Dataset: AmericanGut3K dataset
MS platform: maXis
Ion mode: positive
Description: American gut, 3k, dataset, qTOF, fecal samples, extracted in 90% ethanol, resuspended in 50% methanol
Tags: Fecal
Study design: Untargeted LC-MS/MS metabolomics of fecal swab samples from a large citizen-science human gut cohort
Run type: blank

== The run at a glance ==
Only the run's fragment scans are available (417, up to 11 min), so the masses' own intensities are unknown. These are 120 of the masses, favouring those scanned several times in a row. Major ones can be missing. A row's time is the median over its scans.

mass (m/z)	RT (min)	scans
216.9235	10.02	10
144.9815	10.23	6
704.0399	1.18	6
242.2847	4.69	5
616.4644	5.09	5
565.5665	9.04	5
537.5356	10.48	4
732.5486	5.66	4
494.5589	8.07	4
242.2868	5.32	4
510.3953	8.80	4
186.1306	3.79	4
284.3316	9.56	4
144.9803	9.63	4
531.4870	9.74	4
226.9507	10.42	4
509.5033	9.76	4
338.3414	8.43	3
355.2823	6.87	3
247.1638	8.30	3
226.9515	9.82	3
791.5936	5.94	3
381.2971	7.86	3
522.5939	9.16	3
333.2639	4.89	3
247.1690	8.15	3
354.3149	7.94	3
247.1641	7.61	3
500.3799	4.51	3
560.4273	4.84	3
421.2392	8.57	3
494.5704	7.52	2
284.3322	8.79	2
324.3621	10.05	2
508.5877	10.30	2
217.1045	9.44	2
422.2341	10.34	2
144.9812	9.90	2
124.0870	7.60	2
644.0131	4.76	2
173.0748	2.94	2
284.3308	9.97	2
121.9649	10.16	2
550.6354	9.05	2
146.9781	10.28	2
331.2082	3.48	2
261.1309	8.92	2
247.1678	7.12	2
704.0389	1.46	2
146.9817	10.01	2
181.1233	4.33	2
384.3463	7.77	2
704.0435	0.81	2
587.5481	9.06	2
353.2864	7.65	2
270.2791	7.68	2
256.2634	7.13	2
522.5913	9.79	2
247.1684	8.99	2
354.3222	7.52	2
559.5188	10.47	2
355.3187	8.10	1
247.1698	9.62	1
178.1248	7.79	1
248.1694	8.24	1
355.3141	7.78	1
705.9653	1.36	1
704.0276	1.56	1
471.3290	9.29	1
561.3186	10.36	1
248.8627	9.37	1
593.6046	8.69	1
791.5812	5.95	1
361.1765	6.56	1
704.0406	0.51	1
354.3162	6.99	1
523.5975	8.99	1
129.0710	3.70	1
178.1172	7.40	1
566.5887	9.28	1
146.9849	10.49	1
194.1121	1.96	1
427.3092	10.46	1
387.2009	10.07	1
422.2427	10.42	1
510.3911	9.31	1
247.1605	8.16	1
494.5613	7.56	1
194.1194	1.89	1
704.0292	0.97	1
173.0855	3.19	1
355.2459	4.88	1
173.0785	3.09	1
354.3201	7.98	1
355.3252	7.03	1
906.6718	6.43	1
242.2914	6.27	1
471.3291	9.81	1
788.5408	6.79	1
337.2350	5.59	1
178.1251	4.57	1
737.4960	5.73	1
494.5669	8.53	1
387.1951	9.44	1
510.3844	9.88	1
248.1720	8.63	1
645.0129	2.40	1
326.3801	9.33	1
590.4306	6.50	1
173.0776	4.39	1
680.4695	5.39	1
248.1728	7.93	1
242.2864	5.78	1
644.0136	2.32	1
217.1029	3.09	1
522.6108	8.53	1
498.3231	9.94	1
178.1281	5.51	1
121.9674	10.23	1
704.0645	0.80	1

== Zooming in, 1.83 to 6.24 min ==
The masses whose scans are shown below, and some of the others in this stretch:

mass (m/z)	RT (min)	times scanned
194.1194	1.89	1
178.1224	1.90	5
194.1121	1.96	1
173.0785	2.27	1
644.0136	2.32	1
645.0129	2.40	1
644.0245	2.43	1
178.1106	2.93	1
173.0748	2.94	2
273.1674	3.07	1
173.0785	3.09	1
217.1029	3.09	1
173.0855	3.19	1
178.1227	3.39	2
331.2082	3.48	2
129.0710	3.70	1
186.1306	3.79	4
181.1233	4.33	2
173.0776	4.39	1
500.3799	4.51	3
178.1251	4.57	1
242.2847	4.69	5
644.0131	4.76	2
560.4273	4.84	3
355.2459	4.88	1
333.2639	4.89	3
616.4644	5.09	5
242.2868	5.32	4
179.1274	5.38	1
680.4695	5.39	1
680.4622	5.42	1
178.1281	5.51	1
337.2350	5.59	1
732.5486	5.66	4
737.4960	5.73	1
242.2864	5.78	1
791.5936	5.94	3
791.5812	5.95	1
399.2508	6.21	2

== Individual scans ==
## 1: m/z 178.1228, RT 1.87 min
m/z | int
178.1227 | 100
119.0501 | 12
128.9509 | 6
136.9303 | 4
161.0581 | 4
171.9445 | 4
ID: Composition C11H16NO+; not identified further. A better scan would help confirm this.

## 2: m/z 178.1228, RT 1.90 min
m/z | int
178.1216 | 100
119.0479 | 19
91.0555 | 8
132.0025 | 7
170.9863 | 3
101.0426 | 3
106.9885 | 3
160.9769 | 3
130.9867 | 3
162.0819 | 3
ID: Composition C11H16NO+; not identified further.

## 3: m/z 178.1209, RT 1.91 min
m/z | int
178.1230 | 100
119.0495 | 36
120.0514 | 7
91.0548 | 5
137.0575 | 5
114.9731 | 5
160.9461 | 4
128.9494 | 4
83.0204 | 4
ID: Tentative composition C11H16NO+.
Fragment ions: 178.1230 = C11H16NO+ precursor; 119.0495 = C8H7O+; 91.0548 = C7H7+

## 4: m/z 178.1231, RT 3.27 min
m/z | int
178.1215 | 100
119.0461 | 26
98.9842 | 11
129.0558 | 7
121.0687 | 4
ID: Composition C11H16NO+; not identified further. A better scan would help confirm this.

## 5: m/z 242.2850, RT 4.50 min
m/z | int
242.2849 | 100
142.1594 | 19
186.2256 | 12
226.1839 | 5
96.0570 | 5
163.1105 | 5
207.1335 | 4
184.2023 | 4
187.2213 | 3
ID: Composition C16H36N+; not identified further. A better scan would help confirm this.

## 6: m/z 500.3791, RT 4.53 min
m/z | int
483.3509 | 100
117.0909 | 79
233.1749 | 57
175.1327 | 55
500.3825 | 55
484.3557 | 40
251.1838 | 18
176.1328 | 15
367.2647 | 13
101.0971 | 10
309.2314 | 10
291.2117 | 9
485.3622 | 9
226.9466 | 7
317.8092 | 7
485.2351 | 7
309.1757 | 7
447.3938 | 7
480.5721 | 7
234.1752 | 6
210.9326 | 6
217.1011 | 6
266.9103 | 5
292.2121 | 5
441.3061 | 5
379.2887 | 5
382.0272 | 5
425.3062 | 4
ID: Losses from the precursor: NH3 to 483.3509. Ranked ion formulas (unconfirmed): C28H54NO4S+, score 0.10. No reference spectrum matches.

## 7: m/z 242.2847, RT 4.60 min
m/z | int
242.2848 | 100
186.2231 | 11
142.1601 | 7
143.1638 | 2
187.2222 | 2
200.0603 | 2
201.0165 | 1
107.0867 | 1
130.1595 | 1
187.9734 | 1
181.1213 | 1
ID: Composition C16H36N+; not identified further. A better scan would help confirm this.

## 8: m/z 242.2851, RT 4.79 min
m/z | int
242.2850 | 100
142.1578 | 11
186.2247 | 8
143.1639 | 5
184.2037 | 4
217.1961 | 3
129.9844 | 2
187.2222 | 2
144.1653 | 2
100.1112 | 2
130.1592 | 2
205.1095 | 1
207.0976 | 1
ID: Composition C16H36N+; not identified further. A better scan would help confirm this.

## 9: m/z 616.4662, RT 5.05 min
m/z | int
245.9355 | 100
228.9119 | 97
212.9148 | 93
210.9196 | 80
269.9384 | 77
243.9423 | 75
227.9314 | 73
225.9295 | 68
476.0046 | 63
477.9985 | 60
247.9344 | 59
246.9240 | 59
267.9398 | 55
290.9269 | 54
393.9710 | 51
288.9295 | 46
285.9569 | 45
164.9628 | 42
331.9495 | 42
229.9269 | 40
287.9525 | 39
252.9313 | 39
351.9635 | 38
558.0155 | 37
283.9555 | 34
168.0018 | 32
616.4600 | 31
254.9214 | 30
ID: Tentative composition C30H66NO11+. A better scan would help confirm this. Much of the strong signal is not assigned to this ion.

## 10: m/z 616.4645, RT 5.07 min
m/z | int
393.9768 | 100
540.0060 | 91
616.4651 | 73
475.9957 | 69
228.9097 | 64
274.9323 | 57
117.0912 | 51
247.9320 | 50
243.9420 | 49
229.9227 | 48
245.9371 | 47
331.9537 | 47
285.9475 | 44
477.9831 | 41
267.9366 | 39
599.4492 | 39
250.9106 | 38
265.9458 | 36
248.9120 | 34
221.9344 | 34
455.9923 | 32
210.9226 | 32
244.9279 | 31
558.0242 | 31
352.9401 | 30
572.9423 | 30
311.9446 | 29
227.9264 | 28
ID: Tentative composition C30H66NO11+. A better scan would help confirm this. Much of the strong signal is not assigned to this ion.

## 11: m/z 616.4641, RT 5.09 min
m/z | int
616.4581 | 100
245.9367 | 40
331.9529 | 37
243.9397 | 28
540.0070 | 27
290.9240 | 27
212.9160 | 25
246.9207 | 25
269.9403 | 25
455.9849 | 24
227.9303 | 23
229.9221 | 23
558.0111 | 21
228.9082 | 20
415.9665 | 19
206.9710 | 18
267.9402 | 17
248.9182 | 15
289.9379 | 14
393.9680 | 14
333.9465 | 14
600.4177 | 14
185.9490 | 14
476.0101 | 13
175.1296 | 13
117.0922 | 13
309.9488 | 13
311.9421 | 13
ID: Tentative composition C30H66NO11+. A better scan would help confirm this. Much of the strong signal is not assigned to this ion.

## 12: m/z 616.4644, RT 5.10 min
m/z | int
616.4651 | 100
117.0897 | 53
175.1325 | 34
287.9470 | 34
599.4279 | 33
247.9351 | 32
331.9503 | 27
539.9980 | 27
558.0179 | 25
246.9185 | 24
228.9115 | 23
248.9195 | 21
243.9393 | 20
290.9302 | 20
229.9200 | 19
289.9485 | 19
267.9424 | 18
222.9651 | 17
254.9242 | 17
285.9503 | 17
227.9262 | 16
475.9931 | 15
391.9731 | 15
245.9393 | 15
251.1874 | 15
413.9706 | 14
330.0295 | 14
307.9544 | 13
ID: Tentative composition C30H66NO11+. A better scan would help confirm this. Much of the strong signal is not assigned to this ion.

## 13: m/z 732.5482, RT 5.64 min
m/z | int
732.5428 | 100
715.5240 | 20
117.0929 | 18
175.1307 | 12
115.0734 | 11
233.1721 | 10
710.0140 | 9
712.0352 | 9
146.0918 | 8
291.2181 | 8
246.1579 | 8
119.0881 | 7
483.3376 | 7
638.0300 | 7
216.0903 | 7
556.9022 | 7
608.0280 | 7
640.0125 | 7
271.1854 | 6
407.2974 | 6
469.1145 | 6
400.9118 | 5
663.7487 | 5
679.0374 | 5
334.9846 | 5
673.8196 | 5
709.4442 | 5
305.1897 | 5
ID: Tentative composition C36H78NO13+. A better scan would help confirm this.

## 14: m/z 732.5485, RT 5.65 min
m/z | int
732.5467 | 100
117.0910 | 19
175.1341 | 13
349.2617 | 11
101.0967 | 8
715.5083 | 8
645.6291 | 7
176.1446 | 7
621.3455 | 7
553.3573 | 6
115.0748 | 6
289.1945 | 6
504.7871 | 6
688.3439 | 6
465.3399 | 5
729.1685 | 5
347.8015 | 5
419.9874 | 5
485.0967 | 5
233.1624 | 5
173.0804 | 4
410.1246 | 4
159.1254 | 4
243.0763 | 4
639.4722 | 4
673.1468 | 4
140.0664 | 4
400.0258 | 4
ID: Tentative composition C36H78NO13+. A better scan would help confirm this.

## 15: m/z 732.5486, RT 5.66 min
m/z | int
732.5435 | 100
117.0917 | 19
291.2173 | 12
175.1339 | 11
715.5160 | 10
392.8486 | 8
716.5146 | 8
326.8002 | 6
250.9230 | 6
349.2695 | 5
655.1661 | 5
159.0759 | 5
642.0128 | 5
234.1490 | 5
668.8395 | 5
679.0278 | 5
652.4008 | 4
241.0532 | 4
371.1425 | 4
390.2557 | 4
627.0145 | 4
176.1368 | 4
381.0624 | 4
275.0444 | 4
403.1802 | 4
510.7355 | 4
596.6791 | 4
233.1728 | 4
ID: Tentative composition C36H78NO13+. A better scan would help confirm this.

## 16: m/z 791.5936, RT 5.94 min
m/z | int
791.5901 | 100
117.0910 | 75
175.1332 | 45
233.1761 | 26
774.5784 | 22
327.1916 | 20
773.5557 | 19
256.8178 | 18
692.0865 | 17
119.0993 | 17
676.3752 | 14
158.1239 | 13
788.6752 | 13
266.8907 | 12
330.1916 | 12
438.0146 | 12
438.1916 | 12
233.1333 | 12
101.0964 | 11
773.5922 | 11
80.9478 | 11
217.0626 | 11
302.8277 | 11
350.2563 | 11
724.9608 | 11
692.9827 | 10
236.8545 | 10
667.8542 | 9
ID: Probably PC 34:2;O, C42H80NO9P, as [M+NH4]+. A better scan would help confirm this.
Fragment ions: 791.5901 = C42H84N2O9P+ precursor; 773.5557 = C42H80NO9P+•; 330.1916 = C16H28NO6+; 233.1333 = C18H17+; 217.0626 = C9H14O4P+; 175.1332 = C9H19O3+; 117.0910 = C6H13O2+; 101.0964 = C6H13O+

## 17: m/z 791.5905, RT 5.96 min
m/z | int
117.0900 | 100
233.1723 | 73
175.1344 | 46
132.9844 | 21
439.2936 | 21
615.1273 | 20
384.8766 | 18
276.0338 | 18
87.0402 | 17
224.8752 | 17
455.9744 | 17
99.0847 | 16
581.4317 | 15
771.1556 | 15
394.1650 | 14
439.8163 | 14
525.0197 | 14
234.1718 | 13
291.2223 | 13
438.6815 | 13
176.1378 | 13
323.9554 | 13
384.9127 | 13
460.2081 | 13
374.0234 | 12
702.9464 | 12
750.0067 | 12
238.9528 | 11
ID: Tentative composition C42H84N2O9P+. A better scan would help confirm this.

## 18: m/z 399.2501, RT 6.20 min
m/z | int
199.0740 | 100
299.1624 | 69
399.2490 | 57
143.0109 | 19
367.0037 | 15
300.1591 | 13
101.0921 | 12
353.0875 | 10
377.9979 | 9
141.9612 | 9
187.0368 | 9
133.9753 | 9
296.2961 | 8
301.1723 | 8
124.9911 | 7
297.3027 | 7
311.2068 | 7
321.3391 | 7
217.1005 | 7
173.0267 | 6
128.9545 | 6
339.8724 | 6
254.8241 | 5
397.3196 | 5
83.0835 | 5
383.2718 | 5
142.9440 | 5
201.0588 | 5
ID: Composition C18H40O7P+; not identified further. A better scan would help confirm this.

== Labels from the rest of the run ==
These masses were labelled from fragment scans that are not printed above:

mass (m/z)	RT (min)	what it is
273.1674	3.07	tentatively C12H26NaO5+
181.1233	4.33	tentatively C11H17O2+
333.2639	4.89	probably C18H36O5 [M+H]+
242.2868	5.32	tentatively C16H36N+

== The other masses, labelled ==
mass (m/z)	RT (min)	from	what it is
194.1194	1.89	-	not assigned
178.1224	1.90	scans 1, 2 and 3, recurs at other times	probably C11H16NO+ (perhaps background, or a peak's tail)
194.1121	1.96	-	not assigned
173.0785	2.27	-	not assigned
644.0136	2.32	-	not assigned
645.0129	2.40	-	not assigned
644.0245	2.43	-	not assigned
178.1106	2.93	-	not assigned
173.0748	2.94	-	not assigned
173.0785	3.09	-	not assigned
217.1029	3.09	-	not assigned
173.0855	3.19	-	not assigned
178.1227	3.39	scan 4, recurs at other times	probably C11H16NO+ (perhaps background, or a peak's tail)
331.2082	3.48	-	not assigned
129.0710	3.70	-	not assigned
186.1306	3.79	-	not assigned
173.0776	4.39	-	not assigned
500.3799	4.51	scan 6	not assigned
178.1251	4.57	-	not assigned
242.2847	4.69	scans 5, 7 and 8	probably C16H36N+
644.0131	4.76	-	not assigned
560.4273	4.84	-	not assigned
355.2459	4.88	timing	probably [M+Na]+ of the molecule that gives 333.2639 (C18H36O5)
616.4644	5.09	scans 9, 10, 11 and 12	tentatively C30H66NO11+ (the spectrum may be mixed)
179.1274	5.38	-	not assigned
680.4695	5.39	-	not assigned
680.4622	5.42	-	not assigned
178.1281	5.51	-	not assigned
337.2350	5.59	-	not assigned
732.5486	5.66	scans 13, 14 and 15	tentatively C36H78NO13+
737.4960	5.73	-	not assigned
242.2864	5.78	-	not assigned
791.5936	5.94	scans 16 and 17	likely PC 34:2;O, C42H80NO9P [M+NH4]+
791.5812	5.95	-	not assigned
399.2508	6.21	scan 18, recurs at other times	probably C18H40O7P+ (perhaps background, or a peak's tail)

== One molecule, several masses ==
- At 4.89 min, 2 masses probably come from one molecule, C18H36O5: 333.2639 [M+H]+ and 355.2459 [M+Na]+.